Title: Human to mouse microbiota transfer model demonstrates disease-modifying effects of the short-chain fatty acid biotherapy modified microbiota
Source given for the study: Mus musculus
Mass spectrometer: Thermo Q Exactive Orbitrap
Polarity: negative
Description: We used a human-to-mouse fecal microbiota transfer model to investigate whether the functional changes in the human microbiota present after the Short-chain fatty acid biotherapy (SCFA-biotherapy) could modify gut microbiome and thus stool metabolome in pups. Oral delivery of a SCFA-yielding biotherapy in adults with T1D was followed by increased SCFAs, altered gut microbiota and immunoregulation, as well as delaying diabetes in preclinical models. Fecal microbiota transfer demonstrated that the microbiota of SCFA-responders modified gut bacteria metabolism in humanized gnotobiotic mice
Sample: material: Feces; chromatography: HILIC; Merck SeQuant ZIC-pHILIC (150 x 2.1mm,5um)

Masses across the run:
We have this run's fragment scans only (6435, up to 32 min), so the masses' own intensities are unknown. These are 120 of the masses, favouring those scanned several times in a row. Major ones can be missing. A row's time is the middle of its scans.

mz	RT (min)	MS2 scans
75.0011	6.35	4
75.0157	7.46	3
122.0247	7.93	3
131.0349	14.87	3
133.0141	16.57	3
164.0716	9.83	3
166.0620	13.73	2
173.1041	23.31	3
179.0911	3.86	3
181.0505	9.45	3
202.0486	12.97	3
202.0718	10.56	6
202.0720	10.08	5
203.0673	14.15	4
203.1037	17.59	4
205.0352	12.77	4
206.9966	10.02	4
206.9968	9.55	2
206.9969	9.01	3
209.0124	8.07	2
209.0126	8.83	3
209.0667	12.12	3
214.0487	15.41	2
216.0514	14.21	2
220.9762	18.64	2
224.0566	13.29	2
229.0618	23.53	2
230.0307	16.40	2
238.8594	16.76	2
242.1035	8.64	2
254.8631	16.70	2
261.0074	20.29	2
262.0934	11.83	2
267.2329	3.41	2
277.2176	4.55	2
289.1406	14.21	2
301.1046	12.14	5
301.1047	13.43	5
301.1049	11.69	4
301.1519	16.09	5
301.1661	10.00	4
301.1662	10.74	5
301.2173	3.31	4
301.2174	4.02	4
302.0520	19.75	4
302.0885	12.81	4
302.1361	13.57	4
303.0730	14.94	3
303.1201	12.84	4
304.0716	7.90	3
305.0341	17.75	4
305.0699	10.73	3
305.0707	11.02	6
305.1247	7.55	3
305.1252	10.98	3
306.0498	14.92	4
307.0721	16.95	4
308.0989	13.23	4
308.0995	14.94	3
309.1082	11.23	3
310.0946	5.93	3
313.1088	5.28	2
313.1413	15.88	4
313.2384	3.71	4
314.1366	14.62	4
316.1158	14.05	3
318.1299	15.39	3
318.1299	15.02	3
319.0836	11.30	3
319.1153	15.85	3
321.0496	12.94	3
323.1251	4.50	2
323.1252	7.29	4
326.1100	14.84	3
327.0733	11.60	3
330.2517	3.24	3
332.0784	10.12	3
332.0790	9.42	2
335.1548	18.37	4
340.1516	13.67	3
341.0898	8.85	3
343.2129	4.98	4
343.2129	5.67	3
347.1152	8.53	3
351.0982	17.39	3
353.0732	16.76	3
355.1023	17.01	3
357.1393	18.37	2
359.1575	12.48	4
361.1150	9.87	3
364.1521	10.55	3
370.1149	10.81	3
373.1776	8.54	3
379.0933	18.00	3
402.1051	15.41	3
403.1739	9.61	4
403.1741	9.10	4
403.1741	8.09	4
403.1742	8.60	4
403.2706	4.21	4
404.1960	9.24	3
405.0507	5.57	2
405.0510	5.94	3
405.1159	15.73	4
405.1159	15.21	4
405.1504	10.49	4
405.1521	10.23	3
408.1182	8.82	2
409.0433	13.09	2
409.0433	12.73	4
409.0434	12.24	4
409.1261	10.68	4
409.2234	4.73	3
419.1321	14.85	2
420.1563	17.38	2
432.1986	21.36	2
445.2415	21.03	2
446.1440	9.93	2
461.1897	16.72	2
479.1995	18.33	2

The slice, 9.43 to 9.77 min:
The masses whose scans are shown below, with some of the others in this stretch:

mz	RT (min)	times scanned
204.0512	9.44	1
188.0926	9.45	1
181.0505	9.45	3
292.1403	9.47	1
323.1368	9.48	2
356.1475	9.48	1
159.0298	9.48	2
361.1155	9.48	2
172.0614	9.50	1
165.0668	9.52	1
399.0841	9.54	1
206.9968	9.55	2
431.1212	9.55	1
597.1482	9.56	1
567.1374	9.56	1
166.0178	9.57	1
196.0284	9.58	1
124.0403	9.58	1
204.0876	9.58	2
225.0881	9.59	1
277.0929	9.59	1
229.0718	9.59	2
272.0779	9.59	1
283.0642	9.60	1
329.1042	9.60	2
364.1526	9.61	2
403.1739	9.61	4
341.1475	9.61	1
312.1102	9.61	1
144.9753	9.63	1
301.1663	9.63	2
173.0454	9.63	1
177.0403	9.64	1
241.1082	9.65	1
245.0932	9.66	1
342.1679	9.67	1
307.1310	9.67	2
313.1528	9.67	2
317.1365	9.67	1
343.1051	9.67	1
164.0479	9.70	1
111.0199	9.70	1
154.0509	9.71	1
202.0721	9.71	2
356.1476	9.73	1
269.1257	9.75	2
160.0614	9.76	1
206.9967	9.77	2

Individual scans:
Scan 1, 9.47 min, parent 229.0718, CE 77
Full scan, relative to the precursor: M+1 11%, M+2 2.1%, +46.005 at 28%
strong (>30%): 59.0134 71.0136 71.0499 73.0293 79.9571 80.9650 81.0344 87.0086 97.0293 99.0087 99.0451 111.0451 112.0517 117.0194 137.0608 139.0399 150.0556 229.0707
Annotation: Best ion formula, uncertain: C10H13O6-. (p = 0.82).
Peaks:
59.0134 C2H3O2- (loss of C8H10O4)
71.0136 C3H3O2- (loss of C7H10O4)
71.0499 C4H7O- (loss of C6H6O5)
73.0293 C3H5O2- (loss of C7H8O4)
81.0344 C5H5O- (loss of C5H8O5)
87.0086 C3H3O3- (loss of C7H10O3)
97.0293 C5H5O2- (loss of C5H8O4)
99.0087 C4H3O3- (loss of C6H10O3)
99.0451 C5H7O2- (loss of C5H6O4)
111.0451 C6H7O2- (loss of C4H6O4)
117.0194 C4H5O4- (loss of C6H8O2)
137.0608 C8H9O2- (loss of C2H4O4)
139.0399 C7H7O3- (loss of C3H6O3)
229.0707 C10H13O6- precursor

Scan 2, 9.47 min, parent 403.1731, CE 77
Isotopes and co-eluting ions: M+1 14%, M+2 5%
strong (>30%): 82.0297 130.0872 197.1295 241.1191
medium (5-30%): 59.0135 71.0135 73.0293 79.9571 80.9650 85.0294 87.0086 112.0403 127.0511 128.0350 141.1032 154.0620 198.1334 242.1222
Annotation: Losses from the precursor: C6H10O5 to 241.1191. Small ions: 154.0620 C6H8N3O2-, 141.1032 C7H13N2O-, 130.0872 C6H12NO2-, 128.0350 C5H6NO3-, 127.0511 C5H7N2O2-, 112.0403 C5H6NO2-, 87.0086 C3H3O3-, 85.0294 C4H5O2-, 82.0297 C4H4NO-, 73.0293 C3H5O2-, 71.0135 C3H3O2-, 59.0135 C2H3O2-. Formula candidates: C18H31N2O4S2-, score 0.20. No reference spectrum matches.

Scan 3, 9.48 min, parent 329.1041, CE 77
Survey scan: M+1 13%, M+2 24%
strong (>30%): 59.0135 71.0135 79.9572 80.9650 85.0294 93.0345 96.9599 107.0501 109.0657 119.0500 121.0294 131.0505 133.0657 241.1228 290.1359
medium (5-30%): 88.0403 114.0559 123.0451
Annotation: Small ions: 123.0451 C7H7O2-, 114.0559 C5H8NO2-, 109.0657 C7H9O-, 107.0501 C7H7O-, 93.0345 C6H5O-, 88.0403 C3H6NO2-, 85.0294 C4H5O2-, 71.0135 C3H3O2-, 59.0135 C2H3O2-. Formula: undetermined. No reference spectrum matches.

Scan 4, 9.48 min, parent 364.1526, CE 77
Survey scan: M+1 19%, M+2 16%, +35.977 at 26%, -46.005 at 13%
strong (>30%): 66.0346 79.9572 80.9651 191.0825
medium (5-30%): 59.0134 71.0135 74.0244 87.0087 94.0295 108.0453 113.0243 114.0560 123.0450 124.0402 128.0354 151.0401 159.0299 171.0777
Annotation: Small ions: 171.0777 C7H11N2O3-, 159.0299 C6H7O5-, 128.0354 C5H6NO3-, 124.0402 C6H6NO2-, 123.0450 C7H7O2-, 114.0560 C5H8NO2-, 113.0243 C5H5O3-, 108.0453 C6H6NO-, 94.0295 C5H4NO-, 87.0087 C3H3O3-, 74.0244 C2H4NO2-, 71.0135 C3H3O2-, 66.0346 C4H4N-, 59.0134 C2H3O2-. Formula: undetermined. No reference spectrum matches.

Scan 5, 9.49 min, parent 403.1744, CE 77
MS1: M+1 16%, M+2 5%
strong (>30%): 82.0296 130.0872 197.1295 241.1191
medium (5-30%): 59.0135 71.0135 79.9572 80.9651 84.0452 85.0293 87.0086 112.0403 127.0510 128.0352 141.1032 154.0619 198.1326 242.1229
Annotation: Small ions: 154.0619 C6H8N3O2-, 141.1032 C7H13N2O-, 130.0872 C6H12NO2-, 128.0352 C5H6NO3-, 127.0510 C5H7N2O2-, 112.0403 C5H6NO2-, 87.0086 C3H3O3-, 85.0293 C4H5O2-, 84.0452 C4H6NO-, 82.0296 C4H4NO-, 71.0135 C3H3O2-, 59.0135 C2H3O2-. Formula: undetermined. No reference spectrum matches.

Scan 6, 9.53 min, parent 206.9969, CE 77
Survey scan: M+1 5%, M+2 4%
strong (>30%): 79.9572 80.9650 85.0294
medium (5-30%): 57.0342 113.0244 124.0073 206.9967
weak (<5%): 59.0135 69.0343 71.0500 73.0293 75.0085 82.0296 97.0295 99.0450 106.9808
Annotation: Composition C6H7O6S-; not identified further. (p = 1.00).
Peaks:
57.0342 C3H5O- (loss of C3H2O5S)
69.0343 C4H5O- (loss of C2H2O5S)
80.9650 HO3S- (loss of C6H6O3)
85.0294 C4H5O2- (loss of C2H2O4S)
99.0450 C5H7O2- (loss of CO4S)
106.9808 C2H3O3S- (loss of C4H4O3)
113.0244 C5H5O3- (loss of CH2O3S)
206.9967 C6H7O6S- precursor

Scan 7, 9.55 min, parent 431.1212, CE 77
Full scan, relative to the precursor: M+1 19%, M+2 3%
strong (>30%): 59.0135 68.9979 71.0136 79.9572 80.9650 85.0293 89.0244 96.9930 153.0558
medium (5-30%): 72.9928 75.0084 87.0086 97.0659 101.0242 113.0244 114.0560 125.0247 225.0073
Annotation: Small ions: 153.0558 C8H9O3-, 125.0247 C6H5O3-, 114.0560 C5H8NO2-, 113.0244 C5H5O3-, 101.0242 C4H5O3-, 97.0659 C6H9O-, 89.0244 C3H5O3-, 87.0086 C3H3O3-, 85.0293 C4H5O2-, 75.0084 C2H3O3-, 72.9928 C2HO3-, 71.0136 C3H3O2-, 59.0135 C2H3O2-. Formula candidates: C20H23N4O3S2-, score 0.42. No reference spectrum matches. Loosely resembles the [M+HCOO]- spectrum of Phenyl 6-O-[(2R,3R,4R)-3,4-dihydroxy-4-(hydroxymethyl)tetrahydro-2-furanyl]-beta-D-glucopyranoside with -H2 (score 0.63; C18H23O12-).

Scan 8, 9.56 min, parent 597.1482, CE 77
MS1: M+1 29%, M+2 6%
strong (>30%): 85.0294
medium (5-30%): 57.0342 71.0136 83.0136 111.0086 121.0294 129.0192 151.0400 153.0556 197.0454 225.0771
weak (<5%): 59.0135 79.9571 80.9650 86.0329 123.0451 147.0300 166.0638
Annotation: Formula candidates: C26H29O16-, score 0.57. If right, neutral C26H30O16, [M-H]-. Assuming C26H29O16-: assigned ions: 225.0771 C11H13O5-, 197.0454 C9H9O5-, 153.0556 C8H9O3-, 151.0400 C8H7O3-, 129.0192 C5H5O4-, 123.0451 C7H7O2-, 121.0294 C7H5O2-, 111.0086 C5H3O3-, 85.0294 C4H5O2-, 83.0136 C4H3O2-, 71.0136 C3H3O2-, 57.0342 C3H5O-. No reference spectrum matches.

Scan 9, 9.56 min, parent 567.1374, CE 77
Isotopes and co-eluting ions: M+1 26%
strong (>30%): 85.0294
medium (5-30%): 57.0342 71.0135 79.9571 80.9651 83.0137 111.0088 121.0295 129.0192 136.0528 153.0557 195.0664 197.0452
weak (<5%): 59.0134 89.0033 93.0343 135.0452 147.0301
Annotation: Small ions: 153.0557 C8H9O3-, 129.0192 C5H5O4-, 111.0088 C5H3O3-, 85.0294 C4H5O2-, 83.0137 C4H3O2-, 71.0135 C3H3O2-, 57.0342 C3H5O-. Formula: undetermined. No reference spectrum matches.

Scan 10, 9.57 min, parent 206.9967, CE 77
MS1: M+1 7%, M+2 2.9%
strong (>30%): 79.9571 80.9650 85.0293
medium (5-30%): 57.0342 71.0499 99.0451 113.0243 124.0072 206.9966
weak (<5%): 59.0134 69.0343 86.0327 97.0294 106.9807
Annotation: Composition C6H7O6S-; not identified further. (p = 1.00).
Peaks:
57.0342 C3H5O- (loss of C3H2O5S)
69.0343 C4H5O- (loss of C2H2O5S)
71.0499 C4H7O- (loss of C2O5S)
80.9650 HO3S- (loss of C6H6O3)
85.0293 C4H5O2- (loss of C2H2O4S)
97.0294 C5H5O2- (loss of CH2O4S)
99.0451 C5H7O2- (loss of CO4S)
113.0243 C5H5O3- (loss of CH2O3S)
206.9966 C6H7O6S- precursor

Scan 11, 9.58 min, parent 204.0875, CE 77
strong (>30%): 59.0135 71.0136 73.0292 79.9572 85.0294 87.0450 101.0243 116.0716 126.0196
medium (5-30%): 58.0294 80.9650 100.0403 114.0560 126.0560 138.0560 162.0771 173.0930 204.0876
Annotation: Composition C8H14NO5-; not identified further. (p = 0.99).
Peaks:
58.0294 C2H4NO- (loss of C6H10O4)
59.0135 C2H3O2- (loss of C6H11NO3)
71.0136 C3H3O2- (loss of C5H11NO3)
73.0292 C3H5O2- (loss of C5H9NO3)
85.0294 C4H5O2- (loss of C4H9NO3)
87.0450 C4H7O2- (loss of C4H7NO3)
100.0403 C4H6NO2- (loss of C4H8O3)
101.0243 C4H5O3- (loss of C4H9NO2)
114.0560 C5H8NO2- (loss of C3H6O3)
116.0716 C5H10NO2- (loss of C3H4O3)
126.0196 C5H4NO3-
126.0560 C6H8NO2- (loss of C2H6O3)
138.0560 C7H8NO2-
162.0771 C6H12NO4- (loss of C2H2O)
204.0876 C8H14NO5- precursor

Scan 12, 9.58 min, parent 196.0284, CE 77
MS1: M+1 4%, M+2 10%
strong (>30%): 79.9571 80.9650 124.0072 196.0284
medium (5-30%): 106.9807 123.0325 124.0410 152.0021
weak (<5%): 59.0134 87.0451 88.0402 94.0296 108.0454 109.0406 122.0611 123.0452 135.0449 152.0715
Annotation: Likely formula C5H11NO5S ([M-H]-, ion C5H10NO5S-). (p = 0.92).
Structure candidates for C5H11NO5S [M-H]-, most likely first:
0.23 2-(2-hydroxypropanoylamino)ethanesulfonic acid, CC(O)C(=O)NCCS(=O)(=O)O (in silico)
0.77 not listed
Peaks:
80.9650 HO3S- (loss of C5H9NO2)
87.0451 C4H7O2- (loss of CH3NO3S)
88.0402 C3H6NO2- (loss of C2H4O3S)
106.9807 C2H3O3S- (loss of C3H7NO2)
124.0072 C2H6NO3S- (loss of C3H4O2)
152.0021 C3H6NO4S- (loss of C2H4O)
196.0284 C5H10NO5S- precursor

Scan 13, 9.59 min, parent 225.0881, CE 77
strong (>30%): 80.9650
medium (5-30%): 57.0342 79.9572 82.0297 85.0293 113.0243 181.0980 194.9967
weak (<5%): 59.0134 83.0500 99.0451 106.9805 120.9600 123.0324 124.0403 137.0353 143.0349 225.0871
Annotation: Best ion formula, uncertain: C10H13N2O4-. Much of the strong signal is not assigned to this ion. The spectrum may be mixed.

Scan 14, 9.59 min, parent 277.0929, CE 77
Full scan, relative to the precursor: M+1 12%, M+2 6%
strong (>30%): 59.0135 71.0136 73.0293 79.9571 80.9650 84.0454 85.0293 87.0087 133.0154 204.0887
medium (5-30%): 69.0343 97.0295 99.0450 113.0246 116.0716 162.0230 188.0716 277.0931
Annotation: Composition C11H17O8-; not identified further.

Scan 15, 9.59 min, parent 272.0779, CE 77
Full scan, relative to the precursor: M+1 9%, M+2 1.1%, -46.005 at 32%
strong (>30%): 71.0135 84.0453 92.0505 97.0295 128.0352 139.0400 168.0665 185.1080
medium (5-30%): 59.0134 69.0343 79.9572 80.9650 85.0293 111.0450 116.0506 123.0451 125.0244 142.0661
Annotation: Best ion formula, uncertain: C11H14NO7-. (p = 0.79).
Peaks:
59.0134 C2H3O2-
69.0343 C4H5O-
71.0135 C3H3O2-
84.0453 C4H6NO- (loss of C7H8O6)
85.0293 C4H5O2- (loss of C7H9NO5)
92.0505 C6H6N- (loss of C5H8O7)
97.0295 C5H5O2- (loss of C6H9NO5)
111.0450 C6H7O2- (loss of C5H7NO5)
116.0506 C8H6N- (loss of C3H8O7)
123.0451 C7H7O2- (loss of C4H7NO5)
125.0244 C6H5O3- (loss of C5H9NO4)
128.0352 C5H6NO3- (loss of C6H8O4)
139.0400 C7H7O3- (loss of C4H7NO4)
142.0661 C10H8N-
168.0665 C8H10NO3- (loss of C3H4O4)

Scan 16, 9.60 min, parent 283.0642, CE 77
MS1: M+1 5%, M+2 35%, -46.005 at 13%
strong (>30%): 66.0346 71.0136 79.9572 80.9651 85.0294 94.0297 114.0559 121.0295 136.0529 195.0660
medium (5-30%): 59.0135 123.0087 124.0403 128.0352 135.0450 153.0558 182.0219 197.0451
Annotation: Small ions: 153.0558 C8H9O3-, 128.0352 C5H6NO3-, 85.0294 C4H5O2-, 71.0136 C3H3O2-, 66.0346 C4H4N-, 59.0135 C2H3O2-. Formula: undetermined. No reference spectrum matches.

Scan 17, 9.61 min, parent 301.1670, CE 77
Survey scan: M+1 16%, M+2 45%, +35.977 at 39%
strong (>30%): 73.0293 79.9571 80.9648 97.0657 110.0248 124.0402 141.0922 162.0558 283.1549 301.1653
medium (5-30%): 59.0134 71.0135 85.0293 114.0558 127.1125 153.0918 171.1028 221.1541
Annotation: Likely formula C15H26O6 ([M-H]-, ion C15H25O6-). (p = 0.93).
Peaks:
59.0134 C2H3O2-
71.0135 C3H3O2-
73.0293 C3H5O2-
85.0293 C4H5O2-
97.0657 C6H9O-
127.1125 C8H15O- (loss of C7H10O5)
141.0922 C8H13O2- (loss of C7H12O4)
153.0918 C9H13O2- (loss of C6H12O4)
171.1028 C9H15O3- (loss of C6H10O3)
221.1541 C14H21O2- (loss of CH4O4)
283.1549 C15H23O5- (loss of H2O)
301.1653 C15H25O6- precursor

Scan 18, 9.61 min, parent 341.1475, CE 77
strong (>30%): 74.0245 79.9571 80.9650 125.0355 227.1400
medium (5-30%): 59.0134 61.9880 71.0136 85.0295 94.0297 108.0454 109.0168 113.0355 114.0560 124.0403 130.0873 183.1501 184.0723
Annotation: Small ions: 130.0873 C6H12NO2-, 125.0355 C5H5N2O2-, 124.0403 C6H6NO2-, 114.0560 C5H8NO2-, 113.0355 C4H5N2O2-, 108.0454 C6H6NO-, 94.0297 C5H4NO-, 85.0295 C4H5O2-, 74.0245 C2H4NO2-, 71.0136 C3H3O2-, 59.0134 C2H3O2-. Formula: undetermined. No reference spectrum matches. The spectrum may be mixed.

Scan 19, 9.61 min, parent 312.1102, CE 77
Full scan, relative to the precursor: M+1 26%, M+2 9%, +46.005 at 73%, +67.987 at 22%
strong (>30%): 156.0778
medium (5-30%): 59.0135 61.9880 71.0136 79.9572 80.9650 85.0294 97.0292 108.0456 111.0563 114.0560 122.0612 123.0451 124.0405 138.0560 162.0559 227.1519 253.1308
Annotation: Small ions: 156.0778 C6H10N3O2-, 138.0560 C7H8NO2-, 124.0405 C6H6NO2-, 123.0451 C7H7O2-, 122.0612 C7H8NO-, 114.0560 C5H8NO2-, 111.0563 C5H7N2O-, 108.0456 C6H6NO-, 97.0292 C5H5O2-, 85.0294 C4H5O2-, 71.0136 C3H3O2-, 59.0135 C2H3O2-. Formula candidates: C15H14N5O3-, score 0.39. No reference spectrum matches.

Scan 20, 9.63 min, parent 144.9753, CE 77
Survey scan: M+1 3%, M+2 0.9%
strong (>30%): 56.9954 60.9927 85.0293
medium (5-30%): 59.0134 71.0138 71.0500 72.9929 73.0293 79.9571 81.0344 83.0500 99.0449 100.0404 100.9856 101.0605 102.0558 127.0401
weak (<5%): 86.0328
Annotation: Small ions: 72.9929 C2HO3-. Formula: undetermined. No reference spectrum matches.

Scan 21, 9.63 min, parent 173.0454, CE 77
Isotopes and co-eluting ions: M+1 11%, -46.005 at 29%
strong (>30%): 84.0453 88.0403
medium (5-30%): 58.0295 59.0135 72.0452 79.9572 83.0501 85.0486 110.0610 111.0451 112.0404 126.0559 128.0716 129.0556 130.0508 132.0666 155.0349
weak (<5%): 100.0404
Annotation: Composition C7H9O5-; not identified further. Much of the strong signal is not assigned to this ion.

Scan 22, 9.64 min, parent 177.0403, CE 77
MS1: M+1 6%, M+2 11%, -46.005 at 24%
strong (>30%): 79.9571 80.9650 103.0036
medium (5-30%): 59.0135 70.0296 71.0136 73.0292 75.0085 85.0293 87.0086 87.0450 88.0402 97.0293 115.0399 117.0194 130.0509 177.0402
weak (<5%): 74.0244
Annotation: Composition C6H9O6-; not identified further. (p = 0.99).
Peaks:
59.0135 C2H3O2- (loss of C4H6O4)
71.0136 C3H3O2- (loss of C3H6O4)
73.0292 C3H5O2- (loss of C3H4O4)
75.0085 C2H3O3- (loss of C4H6O3)
85.0293 C4H5O2- (loss of C2H4O4)
87.0086 C3H3O3- (loss of C3H6O3)
87.0450 C4H7O2- (loss of C2H2O4)
97.0293 C5H5O2- (loss of CH4O4)
103.0036 C3H3O4- (loss of C3H6O2)
115.0399 C5H7O3- (loss of CH2O3)
117.0194 C4H5O4- (loss of C2H4O2)
177.0402 C6H9O6- precursor

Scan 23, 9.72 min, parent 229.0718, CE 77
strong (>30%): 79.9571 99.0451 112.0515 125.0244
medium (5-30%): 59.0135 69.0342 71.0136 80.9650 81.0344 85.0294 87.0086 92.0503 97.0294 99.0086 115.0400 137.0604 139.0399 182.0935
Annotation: Best ion formula, uncertain: C10H13O6-. (p = 0.82) The spectrum may be mixed.
Peaks:
59.0135 C2H3O2- (loss of C8H10O4)
69.0342 C4H5O- (loss of C6H8O5)
71.0136 C3H3O2- (loss of C7H10O4)
81.0344 C5H5O- (loss of C5H8O5)
85.0294 C4H5O2- (loss of C6H8O4)
87.0086 C3H3O3- (loss of C7H10O3)
97.0294 C5H5O2- (loss of C5H8O4)
99.0086 C4H3O3- (loss of C6H10O3)
99.0451 C5H7O2- (loss of C5H6O4)
115.0400 C5H7O3- (loss of C5H6O3)
125.0244 C6H5O3- (loss of C4H8O3)
137.0604 C8H9O2- (loss of C2H4O4)
139.0399 C7H7O3- (loss of C3H6O3)

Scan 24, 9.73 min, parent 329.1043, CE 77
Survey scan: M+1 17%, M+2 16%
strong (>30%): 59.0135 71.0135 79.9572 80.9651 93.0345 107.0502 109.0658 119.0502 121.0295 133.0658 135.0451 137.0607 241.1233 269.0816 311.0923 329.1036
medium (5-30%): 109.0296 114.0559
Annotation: Losses from the precursor: H2O to 311.0923. Formula candidates: C18H17O6-, score 0.74. Assuming C18H17O6-: assigned ions: 311.0923 C18H15O5-, 269.0816 C16H13O4-, 241.1233 C16H17O2-, 137.0607 C8H9O2-, 135.0451 C8H7O2-, 133.0658 C9H9O-, 121.0295 C7H5O2-, 119.0502 C8H7O-, 109.0658 C7H9O-, 109.0296 C6H5O2-, 107.0502 C7H7O-, 93.0345 C6H5O-, 71.0135 C3H3O2-, 59.0135 C2H3O2-. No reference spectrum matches.

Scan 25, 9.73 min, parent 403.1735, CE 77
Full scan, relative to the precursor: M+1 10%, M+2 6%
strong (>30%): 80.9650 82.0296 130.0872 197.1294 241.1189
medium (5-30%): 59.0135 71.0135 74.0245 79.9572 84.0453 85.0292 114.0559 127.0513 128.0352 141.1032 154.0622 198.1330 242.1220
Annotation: Small ions: 154.0622 C6H8N3O2-, 141.1032 C7H13N2O-, 130.0872 C6H12NO2-, 128.0352 C5H6NO3-, 127.0513 C5H7N2O2-, 114.0559 C5H8NO2-, 85.0292 C4H5O2-, 84.0453 C4H6NO-, 82.0296 C4H4NO-, 74.0245 C2H4NO2-, 71.0135 C3H3O2-, 59.0135 C2H3O2-. Formula candidates: C18H23N6O5-, score 0.11. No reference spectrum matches.

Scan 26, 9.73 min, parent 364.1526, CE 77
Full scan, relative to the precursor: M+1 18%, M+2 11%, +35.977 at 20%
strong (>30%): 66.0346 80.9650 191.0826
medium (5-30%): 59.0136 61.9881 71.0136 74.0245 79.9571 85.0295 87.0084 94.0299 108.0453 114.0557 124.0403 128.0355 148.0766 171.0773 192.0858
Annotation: Small ions: 171.0773 C7H11N2O3-, 128.0355 C5H6NO3-, 124.0403 C6H6NO2-, 114.0557 C5H8NO2-, 108.0453 C6H6NO-, 94.0299 C5H4NO-, 87.0084 C3H3O3-, 85.0295 C4H5O2-, 74.0245 C2H4NO2-, 71.0136 C3H3O2-, 66.0346 C4H4N-, 59.0136 C2H3O2-. Formula: undetermined. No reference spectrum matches.

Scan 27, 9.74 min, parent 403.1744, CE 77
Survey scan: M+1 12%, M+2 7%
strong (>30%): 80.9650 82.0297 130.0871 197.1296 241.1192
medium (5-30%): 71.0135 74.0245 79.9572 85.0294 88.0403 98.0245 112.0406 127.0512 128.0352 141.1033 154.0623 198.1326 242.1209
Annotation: Small ions: 141.1033 C7H13N2O-, 130.0871 C6H12NO2-, 128.0352 C5H6NO3-, 127.0512 C5H7N2O2-, 112.0406 C5H6NO2-, 98.0245 C4H4NO2-, 88.0403 C3H6NO2-, 85.0294 C4H5O2-, 82.0297 C4H4NO-, 74.0245 C2H4NO2-, 71.0135 C3H3O2-. Formula: undetermined. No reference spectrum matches.

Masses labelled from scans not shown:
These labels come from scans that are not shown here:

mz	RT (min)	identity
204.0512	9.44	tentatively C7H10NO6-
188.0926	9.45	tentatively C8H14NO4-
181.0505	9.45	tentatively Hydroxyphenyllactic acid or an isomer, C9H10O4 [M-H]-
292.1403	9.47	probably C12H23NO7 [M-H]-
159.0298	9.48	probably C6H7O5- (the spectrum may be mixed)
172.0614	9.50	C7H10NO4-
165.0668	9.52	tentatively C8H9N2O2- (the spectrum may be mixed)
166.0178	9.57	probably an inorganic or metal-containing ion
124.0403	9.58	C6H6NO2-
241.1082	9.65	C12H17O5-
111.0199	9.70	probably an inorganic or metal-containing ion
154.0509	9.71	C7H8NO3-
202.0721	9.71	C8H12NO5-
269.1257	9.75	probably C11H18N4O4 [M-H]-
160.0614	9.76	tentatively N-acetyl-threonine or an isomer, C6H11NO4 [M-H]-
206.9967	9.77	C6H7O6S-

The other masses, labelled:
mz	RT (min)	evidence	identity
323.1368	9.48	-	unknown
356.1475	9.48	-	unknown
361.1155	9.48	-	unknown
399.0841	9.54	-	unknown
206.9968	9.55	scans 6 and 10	C6H7O6S-
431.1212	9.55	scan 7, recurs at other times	unknown (perhaps background, or a peak's tail)
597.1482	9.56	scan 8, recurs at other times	unknown (perhaps background, or a peak's tail)
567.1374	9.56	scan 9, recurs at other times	unknown (perhaps background, or a peak's tail)
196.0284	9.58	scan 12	probably C5H11NO5S [M-H]-
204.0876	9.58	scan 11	C8H14NO5-
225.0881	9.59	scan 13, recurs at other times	tentatively C10H13N2O4- (the spectrum may be mixed) (perhaps background, or a peak's tail)
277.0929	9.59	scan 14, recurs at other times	probably C11H17O8- (perhaps background, or a peak's tail)
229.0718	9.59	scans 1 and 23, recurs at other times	tentatively C10H13O6- (perhaps background, or a peak's tail)
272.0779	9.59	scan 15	tentatively C11H14NO7-
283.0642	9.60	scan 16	unknown
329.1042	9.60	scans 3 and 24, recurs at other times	unknown (perhaps background, or a peak's tail)
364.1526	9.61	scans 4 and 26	unknown
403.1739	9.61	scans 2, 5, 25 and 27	unknown
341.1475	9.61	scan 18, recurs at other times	unknown (perhaps background, or a peak's tail)
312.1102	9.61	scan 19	unknown
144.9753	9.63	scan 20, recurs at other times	unknown (perhaps background, or a peak's tail)
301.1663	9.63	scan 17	probably C15H26O6 [M-H]-
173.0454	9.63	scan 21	probably C7H9O5- (the spectrum may be mixed)
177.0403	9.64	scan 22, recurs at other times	C6H9O6- (perhaps background, or a peak's tail)
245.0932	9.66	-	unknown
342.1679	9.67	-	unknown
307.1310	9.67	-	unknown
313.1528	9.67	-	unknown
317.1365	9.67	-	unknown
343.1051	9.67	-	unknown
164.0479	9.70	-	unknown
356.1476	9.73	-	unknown